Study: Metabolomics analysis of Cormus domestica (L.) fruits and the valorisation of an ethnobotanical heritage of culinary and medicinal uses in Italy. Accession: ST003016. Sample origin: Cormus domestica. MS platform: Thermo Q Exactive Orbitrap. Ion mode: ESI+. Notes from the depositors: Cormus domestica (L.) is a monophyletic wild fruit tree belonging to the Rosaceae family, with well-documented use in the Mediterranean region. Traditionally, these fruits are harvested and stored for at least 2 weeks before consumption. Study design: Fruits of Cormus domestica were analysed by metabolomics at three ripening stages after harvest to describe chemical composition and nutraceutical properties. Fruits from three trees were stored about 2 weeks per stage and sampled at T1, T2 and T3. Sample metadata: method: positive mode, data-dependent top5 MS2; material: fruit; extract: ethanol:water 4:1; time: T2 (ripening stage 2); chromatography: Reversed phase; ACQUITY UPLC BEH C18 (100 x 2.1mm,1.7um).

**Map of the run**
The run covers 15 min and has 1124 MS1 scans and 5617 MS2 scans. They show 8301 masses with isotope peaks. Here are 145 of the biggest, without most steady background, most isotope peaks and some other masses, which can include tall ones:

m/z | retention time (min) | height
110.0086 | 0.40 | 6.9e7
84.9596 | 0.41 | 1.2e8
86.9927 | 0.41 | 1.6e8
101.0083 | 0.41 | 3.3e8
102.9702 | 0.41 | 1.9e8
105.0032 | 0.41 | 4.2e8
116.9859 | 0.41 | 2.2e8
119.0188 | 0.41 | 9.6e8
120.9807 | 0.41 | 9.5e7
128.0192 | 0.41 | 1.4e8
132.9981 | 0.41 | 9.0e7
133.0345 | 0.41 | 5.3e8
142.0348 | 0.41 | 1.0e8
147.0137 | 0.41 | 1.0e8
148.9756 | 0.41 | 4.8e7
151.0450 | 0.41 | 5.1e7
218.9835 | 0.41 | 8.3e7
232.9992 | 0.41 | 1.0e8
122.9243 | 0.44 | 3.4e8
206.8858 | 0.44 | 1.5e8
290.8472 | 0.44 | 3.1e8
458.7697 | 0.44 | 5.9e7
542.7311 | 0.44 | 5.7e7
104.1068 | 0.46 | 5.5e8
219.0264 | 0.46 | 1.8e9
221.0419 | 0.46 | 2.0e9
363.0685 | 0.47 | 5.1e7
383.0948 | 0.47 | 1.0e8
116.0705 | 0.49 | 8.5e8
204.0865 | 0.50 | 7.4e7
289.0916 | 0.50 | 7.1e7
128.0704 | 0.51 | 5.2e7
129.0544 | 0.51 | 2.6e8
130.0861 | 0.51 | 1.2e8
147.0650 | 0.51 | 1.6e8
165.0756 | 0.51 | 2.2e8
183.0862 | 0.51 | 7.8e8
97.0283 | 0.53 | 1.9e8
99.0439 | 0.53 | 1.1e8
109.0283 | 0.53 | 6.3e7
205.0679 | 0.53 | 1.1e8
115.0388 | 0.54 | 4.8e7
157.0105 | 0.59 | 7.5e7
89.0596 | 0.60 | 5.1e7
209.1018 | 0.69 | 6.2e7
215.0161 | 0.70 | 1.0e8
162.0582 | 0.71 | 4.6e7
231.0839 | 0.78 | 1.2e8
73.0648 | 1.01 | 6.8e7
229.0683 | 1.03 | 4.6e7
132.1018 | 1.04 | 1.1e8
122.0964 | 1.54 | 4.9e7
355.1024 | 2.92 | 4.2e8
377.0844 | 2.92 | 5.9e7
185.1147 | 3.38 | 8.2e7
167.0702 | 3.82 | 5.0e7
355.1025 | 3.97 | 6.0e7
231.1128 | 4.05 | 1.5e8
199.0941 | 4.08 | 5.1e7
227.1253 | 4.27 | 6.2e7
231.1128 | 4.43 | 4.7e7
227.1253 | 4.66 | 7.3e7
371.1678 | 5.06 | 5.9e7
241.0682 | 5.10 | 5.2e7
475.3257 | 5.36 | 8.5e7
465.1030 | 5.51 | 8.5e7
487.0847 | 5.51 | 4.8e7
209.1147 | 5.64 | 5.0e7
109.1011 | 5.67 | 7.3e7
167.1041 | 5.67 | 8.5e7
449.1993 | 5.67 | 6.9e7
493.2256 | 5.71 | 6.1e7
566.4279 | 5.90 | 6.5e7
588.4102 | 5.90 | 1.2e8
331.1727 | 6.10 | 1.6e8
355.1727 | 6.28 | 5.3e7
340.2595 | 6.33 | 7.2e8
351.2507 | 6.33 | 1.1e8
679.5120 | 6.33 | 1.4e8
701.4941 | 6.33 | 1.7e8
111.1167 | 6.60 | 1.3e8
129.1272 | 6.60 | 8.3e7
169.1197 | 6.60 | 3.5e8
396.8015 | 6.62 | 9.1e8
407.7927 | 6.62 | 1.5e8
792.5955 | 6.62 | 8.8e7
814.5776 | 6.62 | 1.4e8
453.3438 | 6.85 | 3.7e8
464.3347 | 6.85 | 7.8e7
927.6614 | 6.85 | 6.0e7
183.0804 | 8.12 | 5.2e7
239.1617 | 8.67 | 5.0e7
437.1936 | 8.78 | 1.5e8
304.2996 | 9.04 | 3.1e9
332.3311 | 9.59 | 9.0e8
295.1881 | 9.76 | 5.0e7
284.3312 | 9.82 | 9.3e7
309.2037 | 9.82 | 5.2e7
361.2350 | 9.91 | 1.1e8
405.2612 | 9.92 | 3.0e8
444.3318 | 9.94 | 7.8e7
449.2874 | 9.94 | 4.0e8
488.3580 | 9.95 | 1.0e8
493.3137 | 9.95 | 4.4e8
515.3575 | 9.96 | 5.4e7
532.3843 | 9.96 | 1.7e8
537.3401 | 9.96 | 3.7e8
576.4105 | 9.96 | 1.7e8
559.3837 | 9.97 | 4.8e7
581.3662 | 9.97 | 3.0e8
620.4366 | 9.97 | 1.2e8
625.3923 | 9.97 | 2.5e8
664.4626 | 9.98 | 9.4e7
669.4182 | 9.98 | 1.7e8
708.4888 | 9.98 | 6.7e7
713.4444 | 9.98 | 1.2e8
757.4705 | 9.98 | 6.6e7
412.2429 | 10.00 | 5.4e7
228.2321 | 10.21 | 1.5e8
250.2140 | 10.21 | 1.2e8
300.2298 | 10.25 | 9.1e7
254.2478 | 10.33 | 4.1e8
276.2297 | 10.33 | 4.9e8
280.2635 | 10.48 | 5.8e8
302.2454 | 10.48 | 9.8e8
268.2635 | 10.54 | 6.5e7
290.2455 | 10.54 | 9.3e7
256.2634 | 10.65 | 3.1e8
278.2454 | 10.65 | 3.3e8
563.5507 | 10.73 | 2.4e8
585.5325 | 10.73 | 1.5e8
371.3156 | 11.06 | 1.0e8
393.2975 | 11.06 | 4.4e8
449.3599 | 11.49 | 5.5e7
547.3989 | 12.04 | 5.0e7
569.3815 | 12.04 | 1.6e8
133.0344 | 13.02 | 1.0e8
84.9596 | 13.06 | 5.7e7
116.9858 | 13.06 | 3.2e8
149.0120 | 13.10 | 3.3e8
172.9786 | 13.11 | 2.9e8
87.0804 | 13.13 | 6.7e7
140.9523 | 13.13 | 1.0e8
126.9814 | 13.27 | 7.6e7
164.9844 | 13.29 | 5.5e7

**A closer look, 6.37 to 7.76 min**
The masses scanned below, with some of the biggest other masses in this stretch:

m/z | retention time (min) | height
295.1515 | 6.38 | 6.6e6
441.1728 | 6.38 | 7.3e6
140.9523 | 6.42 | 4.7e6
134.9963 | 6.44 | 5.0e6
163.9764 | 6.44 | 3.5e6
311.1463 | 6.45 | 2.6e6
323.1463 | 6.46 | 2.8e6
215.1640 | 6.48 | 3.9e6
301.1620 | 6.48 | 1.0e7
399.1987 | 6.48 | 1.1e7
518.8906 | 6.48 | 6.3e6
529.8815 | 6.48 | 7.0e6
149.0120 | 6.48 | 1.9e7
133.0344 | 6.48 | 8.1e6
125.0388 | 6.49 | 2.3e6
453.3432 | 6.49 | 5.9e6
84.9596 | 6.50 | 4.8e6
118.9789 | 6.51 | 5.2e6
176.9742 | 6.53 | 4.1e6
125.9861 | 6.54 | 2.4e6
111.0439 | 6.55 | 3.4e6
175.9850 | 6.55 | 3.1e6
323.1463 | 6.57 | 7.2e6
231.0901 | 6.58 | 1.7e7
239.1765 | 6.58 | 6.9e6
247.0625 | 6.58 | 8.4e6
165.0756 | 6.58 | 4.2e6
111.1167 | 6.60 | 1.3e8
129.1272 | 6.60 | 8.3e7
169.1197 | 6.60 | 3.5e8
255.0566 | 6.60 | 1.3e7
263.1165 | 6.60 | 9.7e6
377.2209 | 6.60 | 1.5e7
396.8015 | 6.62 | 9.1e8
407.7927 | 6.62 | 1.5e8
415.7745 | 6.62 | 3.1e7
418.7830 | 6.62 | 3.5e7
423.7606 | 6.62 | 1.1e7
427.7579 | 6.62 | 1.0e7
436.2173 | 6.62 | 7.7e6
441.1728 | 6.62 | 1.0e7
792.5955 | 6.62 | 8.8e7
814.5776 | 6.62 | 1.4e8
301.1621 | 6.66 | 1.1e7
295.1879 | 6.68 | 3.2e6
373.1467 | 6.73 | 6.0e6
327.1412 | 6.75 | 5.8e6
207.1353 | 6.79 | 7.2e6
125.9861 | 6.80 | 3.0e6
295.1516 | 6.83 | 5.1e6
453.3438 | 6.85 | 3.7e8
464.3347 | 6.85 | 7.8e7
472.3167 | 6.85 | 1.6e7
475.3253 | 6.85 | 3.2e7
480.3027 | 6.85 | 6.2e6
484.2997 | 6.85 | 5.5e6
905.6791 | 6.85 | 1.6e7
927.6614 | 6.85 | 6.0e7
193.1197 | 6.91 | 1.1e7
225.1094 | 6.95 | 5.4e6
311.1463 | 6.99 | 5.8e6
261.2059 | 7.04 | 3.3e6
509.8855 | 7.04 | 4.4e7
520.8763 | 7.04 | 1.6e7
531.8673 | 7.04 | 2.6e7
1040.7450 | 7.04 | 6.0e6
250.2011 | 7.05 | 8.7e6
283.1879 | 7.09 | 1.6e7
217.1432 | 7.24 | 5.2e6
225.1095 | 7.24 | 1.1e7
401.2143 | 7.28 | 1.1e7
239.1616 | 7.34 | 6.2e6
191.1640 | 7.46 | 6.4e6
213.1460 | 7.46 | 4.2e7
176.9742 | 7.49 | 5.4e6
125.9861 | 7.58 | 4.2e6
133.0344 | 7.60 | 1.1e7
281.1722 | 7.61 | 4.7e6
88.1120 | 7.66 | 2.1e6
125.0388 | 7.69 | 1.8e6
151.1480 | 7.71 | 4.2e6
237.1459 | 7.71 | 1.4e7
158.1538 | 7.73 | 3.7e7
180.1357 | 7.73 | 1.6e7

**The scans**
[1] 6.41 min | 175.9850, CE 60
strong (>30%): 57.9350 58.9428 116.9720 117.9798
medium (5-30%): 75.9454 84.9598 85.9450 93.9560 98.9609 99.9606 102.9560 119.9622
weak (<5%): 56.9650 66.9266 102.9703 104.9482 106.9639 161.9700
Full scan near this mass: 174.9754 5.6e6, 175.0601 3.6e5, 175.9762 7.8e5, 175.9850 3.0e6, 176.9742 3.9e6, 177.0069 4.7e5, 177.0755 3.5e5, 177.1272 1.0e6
Reads as inorganic or metal-containing ion.

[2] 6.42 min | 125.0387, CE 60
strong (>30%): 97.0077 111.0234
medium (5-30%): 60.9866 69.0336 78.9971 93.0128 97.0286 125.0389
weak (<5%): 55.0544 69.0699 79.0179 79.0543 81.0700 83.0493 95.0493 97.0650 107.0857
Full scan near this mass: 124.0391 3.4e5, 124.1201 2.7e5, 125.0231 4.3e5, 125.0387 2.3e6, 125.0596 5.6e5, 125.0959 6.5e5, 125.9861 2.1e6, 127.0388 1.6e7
Probably not a sample metabolite as such: aluminium adduct ion, AlC2H10O4+.

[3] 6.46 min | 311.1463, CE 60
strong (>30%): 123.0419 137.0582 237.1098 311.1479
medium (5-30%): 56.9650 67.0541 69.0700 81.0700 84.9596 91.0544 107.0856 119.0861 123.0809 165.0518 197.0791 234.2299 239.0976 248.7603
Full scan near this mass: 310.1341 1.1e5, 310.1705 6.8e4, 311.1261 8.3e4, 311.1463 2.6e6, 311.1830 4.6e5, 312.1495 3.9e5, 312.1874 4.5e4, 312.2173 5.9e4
Ion C14H24NaO6+, likely [M+Na]+ of C14H24O6; structure open. A better scan would help confirm this.
Peak formulas, by exact mass: 67.0541: C5H7+ | 69.0700: C5H9+ | 81.0700: C6H9+ | 91.0544: C7H7+ | 107.0856: C8H11+ | 119.0861: C9H11+ | 123.0419: C5H8NaO2+ | 123.0809: C8H11O+ | 137.0582: C6H10NaO2+ | 165.0518: C7H10NaO3+ | 197.0791: C8H14NaO4+ | 237.1098: C11H18NaO4+ (C3H6O2 lost) | 311.1479: precursor

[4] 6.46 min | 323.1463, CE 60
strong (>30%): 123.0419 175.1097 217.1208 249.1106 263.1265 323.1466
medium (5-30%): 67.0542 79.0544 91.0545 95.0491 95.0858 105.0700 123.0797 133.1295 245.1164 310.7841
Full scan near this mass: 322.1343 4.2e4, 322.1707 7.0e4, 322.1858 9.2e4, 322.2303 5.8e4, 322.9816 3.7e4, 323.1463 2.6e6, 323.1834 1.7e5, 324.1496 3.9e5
Ion C15H24NaO6+, likely [M+Na]+ of C15H24O6; structure open.
Peak formulas, by exact mass: 67.0542: C5H7+ | 79.0544: C6H7+ | 91.0545: C7H7+ | 95.0491: C6H7O+ | 95.0858: C7H11+ | 105.0700: C8H9+ | 123.0419: C5H8NaO2+ | 123.0797: C8H11O+ | 175.1097: C10H16NaO+ | 217.1208: C12H18NaO2+ | 245.1164: C15H17O3+ | 249.1106: C12H18NaO4+ (C3H6O2 lost) | 263.1265: C13H20NaO4+ (C2H4O2 lost) | 323.1466: precursor

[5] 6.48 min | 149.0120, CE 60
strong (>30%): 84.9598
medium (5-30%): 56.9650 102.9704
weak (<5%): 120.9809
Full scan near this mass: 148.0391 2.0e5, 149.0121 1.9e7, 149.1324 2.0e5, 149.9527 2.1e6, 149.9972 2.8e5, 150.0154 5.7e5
Probably not a sample metabolite as such: calcium adduct ion, CaC3H9O4+.

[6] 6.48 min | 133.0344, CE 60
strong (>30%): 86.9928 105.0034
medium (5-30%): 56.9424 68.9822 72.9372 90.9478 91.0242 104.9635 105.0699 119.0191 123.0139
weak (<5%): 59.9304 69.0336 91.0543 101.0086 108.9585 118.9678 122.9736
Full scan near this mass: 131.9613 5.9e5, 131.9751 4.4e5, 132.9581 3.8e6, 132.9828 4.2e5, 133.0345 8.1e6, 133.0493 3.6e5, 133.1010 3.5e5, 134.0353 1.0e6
Probably not a sample metabolite as such: magnesium adduct ion, MgC3H9O4+.

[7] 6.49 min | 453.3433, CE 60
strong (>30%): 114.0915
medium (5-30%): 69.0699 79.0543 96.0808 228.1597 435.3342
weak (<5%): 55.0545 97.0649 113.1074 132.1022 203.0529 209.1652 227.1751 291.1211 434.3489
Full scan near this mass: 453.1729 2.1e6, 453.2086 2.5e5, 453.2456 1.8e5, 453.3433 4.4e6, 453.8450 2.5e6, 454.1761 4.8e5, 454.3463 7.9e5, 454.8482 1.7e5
[M+H]+ of C24H44N4O4; a weak lead is O=C1CCCCCNC(=O)CCCCCNC(=O)CCCCCNC(=O)CCCCCN1 or something close to it. Class: Lactams.
Possible structures for C24H44N4O4 [M+H]+ (probability): O=C1CCCCCNC(=O)CCCCCNC(=O)CCCCCNC(=O)CCCCCN1 0.44 | none of these 0.56
Peak formulas, by exact mass: 69.0699: C5H9+ | 79.0543: C6H7+ | 96.0808: C6H10N+ | 113.1074: C6H13N2+ | 114.0915: C6H12NO+ | 228.1597: C12H22NO3+ | 435.3342: C24H43N4O3+ (H2O lost)

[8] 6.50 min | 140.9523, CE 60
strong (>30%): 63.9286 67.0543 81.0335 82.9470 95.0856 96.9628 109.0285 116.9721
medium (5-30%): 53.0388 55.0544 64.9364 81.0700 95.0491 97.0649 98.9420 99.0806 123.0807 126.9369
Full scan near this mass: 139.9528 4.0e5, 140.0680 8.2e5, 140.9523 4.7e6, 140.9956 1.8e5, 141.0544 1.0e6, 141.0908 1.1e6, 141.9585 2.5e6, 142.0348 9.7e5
Precursor loses C2H2O to 98.9420, CO2 to 96.9628. Formula: undetermined. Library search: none.

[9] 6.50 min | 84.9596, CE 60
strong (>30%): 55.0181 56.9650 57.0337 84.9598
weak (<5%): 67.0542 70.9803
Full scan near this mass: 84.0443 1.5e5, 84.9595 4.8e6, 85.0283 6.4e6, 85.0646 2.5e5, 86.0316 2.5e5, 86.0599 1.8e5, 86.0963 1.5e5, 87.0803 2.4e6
Precursor loses CO to 56.9650. Formula: undetermined. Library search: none. The spectrum may be mixed.

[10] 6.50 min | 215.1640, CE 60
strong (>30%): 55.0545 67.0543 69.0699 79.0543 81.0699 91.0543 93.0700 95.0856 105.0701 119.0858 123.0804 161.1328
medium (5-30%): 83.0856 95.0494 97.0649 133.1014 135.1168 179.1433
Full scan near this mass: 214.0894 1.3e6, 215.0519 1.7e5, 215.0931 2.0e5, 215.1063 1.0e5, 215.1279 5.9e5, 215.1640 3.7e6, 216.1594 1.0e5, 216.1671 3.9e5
Tentative composition C12H23O3+. This spectrum alone may not be enough to confirm it.
Peak formulas, by exact mass: 55.0545: C4H7+ | 67.0543: C5H7+ | 69.0699: C5H9+ | 79.0543: C6H7+ | 81.0699: C6H9+ | 83.0856: C6H11+ | 91.0543: C7H7+ | 93.0700: C7H9+ | 95.0494: C6H7O+ | 95.0856: C7H11+ | 97.0649: C6H9O+ | 105.0701: C8H9+ | 119.0858: C9H11+ | 133.1014: C10H13+ | 135.1168: C10H15+ | 161.1328: C12H17+ (3 H2O lost) | 179.1433: C12H19O+ (2 H2O lost)

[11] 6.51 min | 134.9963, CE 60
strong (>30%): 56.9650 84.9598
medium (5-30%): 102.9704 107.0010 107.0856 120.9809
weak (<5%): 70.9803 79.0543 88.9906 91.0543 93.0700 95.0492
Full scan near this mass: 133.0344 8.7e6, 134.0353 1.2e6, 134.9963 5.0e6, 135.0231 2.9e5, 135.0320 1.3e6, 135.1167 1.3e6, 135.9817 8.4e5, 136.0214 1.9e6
Probably not a sample metabolite as such: calcium adduct ion, CaC2H7O4+.

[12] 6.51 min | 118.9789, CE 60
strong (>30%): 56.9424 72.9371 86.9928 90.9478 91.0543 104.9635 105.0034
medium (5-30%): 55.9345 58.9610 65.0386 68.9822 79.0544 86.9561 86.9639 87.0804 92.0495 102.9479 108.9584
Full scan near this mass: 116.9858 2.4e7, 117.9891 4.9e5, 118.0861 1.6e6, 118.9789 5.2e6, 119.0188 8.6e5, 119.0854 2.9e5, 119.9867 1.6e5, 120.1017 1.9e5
Reads as inorganic or metal-containing ion.

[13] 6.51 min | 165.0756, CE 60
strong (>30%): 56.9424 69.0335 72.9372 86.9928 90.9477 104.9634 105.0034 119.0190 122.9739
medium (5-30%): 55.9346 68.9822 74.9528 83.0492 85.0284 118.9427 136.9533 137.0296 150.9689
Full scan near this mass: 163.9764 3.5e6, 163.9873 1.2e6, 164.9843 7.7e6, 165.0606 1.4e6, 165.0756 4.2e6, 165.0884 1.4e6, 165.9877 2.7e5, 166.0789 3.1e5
Ion C6H13O5+, likely [M+H]+ of C6H12O5; structure open. Much of the strong signal is not assigned to this ion. The spectrum may be mixed.

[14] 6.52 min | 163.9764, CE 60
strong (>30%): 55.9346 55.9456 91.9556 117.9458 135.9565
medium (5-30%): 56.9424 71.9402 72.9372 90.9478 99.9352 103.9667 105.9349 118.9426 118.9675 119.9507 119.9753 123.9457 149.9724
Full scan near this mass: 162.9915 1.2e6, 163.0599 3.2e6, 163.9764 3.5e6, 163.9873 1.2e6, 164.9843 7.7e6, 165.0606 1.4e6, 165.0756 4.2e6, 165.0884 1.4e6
Reads as inorganic or metal-containing ion.

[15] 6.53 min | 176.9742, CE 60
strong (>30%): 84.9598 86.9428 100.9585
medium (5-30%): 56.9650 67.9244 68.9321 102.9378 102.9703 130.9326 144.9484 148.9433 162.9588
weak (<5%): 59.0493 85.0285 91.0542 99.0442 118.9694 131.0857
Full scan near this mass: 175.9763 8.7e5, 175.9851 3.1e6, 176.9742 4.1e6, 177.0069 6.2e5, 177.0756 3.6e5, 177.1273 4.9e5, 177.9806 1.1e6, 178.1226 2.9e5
Reads as inorganic or metal-containing ion.

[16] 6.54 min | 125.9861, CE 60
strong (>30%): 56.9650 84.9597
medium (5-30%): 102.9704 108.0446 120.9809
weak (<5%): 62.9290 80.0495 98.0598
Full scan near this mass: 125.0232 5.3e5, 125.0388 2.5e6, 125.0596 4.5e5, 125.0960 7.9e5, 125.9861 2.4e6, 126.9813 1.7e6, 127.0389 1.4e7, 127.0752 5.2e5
Probably not a sample metabolite as such: calcium adduct ion, CaC3H4NO2+.

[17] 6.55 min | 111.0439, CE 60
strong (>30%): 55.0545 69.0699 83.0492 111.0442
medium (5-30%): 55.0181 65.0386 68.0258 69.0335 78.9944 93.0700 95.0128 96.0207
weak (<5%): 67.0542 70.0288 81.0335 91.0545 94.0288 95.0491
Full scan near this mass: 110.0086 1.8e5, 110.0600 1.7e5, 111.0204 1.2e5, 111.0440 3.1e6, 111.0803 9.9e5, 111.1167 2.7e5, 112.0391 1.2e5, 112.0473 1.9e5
Ion C6H7O2+, likely [M+H]+ of C6H6O2; structure open.
Possible structures for C6H6O2 [M+H]+ (probability): 2-Acetylfuran, CC(=O)c1ccco1 0.06 | Hydroquinone, Oc1ccc(O)cc1 0.06 | Resorcinol, Oc1cccc(O)c1 0.06 | Catechol, Oc1ccccc1O 0.04 | none of these 0.78
Peak formulas, by exact mass: 55.0181: C3H3O+ (C3H4O lost) | 55.0545: C4H7+ (C2O2 lost) | 65.0386: C5H5+ (CH2O2 lost) | 67.0542: C5H7+ (CO2 lost) | 69.0335: C4H5O+ (C2H2O lost) | 81.0335: C5H5O+ (CH2O lost) | 83.0492: C5H7O+ (CO lost) | 95.0128: C5H3O2+ (CH4 lost) | 96.0207: C5H4O2+• | 111.0442: precursor

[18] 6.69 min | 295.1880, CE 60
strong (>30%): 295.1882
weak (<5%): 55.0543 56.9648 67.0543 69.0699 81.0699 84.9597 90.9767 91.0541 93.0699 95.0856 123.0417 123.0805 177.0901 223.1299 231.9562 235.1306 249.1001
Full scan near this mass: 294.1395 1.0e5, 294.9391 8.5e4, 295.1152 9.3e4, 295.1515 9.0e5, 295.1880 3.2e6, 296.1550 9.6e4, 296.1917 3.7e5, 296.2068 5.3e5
By mass alone: 95.0856 C7H11+, 93.0699 C7H9+, 91.0541 C7H7+, 81.0699 C6H9+, 69.0699 C5H9+, 67.0543 C5H7+, 55.0543 C4H7+. Formula: undetermined. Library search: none.

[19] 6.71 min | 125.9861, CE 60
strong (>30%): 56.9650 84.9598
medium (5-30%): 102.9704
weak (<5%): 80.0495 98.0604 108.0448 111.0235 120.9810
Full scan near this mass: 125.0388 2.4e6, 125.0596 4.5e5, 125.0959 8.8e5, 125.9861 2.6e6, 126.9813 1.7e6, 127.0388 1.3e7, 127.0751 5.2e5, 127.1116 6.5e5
Probably not a sample metabolite as such: calcium adduct ion, CaC3H4NO2+.

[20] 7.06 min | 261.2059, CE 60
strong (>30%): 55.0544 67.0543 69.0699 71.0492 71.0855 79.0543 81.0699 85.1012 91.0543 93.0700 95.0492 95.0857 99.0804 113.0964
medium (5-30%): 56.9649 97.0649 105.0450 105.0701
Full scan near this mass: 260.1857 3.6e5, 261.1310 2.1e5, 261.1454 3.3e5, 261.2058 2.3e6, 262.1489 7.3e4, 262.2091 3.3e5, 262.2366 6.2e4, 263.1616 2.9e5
By mass alone: 113.0964 C7H13O+, 105.0450 C6H5N2+, 99.0804 C6H11O+, 85.1012 C6H13+, 71.0855 C5H11+, 71.0492 C4H7O+, 69.0699 C5H9+, 55.0544 C4H7+. Formula: undetermined. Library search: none.

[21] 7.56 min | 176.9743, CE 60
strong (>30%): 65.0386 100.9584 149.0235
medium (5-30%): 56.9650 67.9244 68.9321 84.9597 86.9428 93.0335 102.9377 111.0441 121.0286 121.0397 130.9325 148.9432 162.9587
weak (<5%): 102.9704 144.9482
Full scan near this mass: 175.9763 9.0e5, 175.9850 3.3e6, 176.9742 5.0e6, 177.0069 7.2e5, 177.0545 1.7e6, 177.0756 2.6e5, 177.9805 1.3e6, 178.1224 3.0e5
Probably not a sample metabolite as such: calcium adduct ion, CaC3H6N2O2Cl+.

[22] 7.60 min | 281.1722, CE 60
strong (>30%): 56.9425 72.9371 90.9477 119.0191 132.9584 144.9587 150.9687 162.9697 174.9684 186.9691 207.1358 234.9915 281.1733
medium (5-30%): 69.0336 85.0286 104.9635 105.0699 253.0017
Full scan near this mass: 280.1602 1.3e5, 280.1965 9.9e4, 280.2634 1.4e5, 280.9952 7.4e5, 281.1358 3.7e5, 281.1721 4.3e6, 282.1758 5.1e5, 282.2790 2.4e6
Ion C14H26NaO4+, likely [M+Na]+ of C14H26O4; structure open. Much of the strong signal is not assigned to this ion.

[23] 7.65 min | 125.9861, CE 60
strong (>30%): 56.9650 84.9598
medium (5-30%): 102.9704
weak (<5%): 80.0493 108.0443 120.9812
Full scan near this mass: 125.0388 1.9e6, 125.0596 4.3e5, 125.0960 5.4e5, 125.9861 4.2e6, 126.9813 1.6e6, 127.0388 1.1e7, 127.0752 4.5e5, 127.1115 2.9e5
Probably not a sample metabolite as such: calcium adduct ion, CaC3H4NO2+.

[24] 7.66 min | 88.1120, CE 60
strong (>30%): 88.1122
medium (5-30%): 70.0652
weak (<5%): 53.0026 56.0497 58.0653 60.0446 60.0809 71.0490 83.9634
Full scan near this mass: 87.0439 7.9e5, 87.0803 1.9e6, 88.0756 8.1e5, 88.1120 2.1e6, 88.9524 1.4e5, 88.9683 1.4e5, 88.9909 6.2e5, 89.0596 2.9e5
Ion formula C5H14N+; adduct and structure open.

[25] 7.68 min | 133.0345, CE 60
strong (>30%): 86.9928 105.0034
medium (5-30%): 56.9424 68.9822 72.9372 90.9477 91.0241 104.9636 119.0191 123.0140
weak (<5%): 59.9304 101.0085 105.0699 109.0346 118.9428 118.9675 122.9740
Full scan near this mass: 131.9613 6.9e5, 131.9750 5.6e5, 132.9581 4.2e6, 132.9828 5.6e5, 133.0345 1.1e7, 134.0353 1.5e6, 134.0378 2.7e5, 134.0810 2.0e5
Probably not a sample metabolite as such: magnesium adduct ion, MgC3H9O4+.

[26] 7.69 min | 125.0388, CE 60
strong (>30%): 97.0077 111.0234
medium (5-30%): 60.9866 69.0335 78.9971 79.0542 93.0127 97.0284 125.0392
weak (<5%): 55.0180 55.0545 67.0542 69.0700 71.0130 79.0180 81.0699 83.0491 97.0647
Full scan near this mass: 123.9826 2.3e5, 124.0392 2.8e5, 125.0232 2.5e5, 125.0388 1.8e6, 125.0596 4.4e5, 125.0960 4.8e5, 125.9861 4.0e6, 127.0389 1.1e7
Probably not a sample metabolite as such: aluminium adduct ion, AlC2H10O4+.

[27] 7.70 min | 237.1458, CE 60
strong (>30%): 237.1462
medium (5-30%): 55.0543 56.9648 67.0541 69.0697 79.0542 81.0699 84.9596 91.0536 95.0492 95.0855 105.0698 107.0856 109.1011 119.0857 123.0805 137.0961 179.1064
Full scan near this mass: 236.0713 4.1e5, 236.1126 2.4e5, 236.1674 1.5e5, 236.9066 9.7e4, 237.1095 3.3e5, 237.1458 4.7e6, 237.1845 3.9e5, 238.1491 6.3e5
Ion formula C12H22NaO3+; adduct and structure open. This ion alone may not settle the call.
Peak formulas, by exact mass: 55.0543: C4H7+ | 67.0541: C5H7+ | 69.0697: C5H9+ | 79.0542: C6H7+ | 81.0699: C6H9+ | 91.0536: C7H7+ | 95.0492: C6H7O+ | 95.0855: C7H11+ | 105.0698: C8H9+ | 107.0856: C8H11+ | 109.1011: C8H13+ | 119.0857: C9H11+ | 123.0805: C8H11O+ | 137.0961: C9H13O+ | 237.1462: precursor

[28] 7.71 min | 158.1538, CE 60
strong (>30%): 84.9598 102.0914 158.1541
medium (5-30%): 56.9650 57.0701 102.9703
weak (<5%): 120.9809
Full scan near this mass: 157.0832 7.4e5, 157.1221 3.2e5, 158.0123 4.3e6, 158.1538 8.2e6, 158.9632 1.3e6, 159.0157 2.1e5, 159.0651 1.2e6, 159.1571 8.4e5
Tentative composition C9H20NO+.

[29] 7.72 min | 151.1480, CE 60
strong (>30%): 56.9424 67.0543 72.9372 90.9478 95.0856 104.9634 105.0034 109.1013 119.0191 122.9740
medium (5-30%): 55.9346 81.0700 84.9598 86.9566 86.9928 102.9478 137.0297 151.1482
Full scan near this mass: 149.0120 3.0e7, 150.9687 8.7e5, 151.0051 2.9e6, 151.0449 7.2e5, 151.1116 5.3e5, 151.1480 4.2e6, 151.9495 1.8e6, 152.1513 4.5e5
Tentative composition C11H19+. Much of the strong signal is not assigned to this ion. The spectrum may be mixed.

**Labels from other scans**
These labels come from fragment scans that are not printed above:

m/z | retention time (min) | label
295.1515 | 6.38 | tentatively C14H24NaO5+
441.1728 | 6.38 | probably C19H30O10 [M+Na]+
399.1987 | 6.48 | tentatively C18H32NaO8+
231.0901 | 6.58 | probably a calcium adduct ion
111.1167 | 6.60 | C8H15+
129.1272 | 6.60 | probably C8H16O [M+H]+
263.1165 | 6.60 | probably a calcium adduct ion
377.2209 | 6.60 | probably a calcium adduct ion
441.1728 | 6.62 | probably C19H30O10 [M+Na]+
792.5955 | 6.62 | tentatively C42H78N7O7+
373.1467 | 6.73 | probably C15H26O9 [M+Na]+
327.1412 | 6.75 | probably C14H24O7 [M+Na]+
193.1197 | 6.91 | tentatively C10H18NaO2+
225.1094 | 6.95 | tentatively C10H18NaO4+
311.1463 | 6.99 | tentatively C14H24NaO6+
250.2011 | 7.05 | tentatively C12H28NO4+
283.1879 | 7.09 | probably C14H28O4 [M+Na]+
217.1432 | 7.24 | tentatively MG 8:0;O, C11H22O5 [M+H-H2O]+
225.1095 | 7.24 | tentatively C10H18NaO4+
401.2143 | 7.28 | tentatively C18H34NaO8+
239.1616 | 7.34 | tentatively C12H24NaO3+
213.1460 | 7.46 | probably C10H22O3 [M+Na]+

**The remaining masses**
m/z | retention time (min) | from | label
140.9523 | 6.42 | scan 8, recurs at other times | unlabelled (perhaps background, or a peak's tail)
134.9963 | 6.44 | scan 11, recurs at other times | probably a calcium adduct ion (perhaps background, or a peak's tail)
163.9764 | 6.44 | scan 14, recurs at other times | probably an inorganic or metal-containing ion (perhaps background, or a peak's tail)
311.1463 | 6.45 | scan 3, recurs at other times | probably C14H24O6 [M+Na]+ (perhaps background, or a peak's tail)
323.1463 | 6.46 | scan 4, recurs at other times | probably C15H24O6 [M+Na]+ (perhaps background, or a peak's tail)
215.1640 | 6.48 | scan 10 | tentatively C12H23O3+
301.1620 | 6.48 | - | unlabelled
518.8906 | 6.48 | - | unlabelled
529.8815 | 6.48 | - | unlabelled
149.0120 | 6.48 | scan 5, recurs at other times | probably a calcium adduct ion (perhaps background, or a peak's tail)
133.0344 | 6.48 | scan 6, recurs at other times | probably a magnesium adduct ion (perhaps background, or a peak's tail)
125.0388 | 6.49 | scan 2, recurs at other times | probably an aluminium adduct ion (perhaps background, or a peak's tail)
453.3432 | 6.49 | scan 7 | tentatively O=C1CCCCCNC(=O)CCCCCNC(=O)CCCCCNC(=O)CCCCCN1 or an isomer, C24H44N4O4 [M+H]+, usually a lab contaminant
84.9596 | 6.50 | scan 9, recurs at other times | unlabelled (perhaps background, or a peak's tail)
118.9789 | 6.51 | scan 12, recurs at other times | probably an inorganic or metal-containing ion (perhaps background, or a peak's tail)
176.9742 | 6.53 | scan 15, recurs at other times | probably an inorganic or metal-containing ion (perhaps background, or a peak's tail)
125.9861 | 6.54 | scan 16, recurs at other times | probably a calcium adduct ion (perhaps background, or a peak's tail)
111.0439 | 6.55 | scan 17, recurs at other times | probably C6H6O2 [M+H]+ (perhaps background, or a peak's tail)
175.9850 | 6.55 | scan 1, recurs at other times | probably an inorganic or metal-containing ion (perhaps background, or a peak's tail)
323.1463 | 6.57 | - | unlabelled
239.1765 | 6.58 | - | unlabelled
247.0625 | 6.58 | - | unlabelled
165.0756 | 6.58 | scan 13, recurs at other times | probably C6H12O5 [M+H]+ (the spectrum may be mixed) (perhaps background, or a peak's tail)
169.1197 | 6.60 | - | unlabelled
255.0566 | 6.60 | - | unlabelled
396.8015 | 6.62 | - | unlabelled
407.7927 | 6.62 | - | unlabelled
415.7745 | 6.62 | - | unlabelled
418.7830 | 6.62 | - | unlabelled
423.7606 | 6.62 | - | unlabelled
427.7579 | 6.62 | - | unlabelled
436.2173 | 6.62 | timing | probably [M+NH4]+ of the molecule that gives 441.1728 (C19H30O10)
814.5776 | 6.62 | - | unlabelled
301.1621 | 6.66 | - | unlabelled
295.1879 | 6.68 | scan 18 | unlabelled
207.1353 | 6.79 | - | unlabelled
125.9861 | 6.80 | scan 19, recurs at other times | probably a calcium adduct ion (perhaps background, or a peak's tail)
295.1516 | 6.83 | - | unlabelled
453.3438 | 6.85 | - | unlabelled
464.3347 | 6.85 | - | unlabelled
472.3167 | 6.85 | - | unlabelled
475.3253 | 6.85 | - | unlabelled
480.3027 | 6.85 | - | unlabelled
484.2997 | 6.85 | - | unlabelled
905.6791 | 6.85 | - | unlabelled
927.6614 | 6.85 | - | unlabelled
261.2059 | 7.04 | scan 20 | unlabelled
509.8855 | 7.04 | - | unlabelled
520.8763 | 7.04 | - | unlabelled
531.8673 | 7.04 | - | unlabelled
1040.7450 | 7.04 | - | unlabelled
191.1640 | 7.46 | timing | probably [M+H]+ of the molecule that gives 213.1460 (C10H22O3)
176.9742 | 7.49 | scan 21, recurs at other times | probably a calcium adduct ion (perhaps background, or a peak's tail)
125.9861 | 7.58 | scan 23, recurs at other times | probably a calcium adduct ion (perhaps background, or a peak's tail)
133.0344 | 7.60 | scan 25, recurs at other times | probably a magnesium adduct ion (perhaps background, or a peak's tail)
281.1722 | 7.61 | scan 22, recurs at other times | probably C14H26O4 [M+Na]+ (the spectrum may be mixed) (perhaps background, or a peak's tail)
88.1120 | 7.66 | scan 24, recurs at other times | probably C5H14N+ (perhaps background, or a peak's tail)
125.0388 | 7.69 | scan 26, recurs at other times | probably an aluminium adduct ion (perhaps background, or a peak's tail)
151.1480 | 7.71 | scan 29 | tentatively C11H19+ (the spectrum may be mixed)
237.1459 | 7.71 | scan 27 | probably C12H22NaO3+
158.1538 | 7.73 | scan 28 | tentatively C9H20NO+
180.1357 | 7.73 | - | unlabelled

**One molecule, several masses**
- At 6.62 min, 2 masses probably come from one molecule, C19H30O10: 441.1728 [M+Na]+ and 436.2173 [M+NH4]+.
- At 7.46 min, 2 masses probably come from one molecule, C10H22O3: 213.1460 [M+Na]+ and 191.1640 [M+H]+.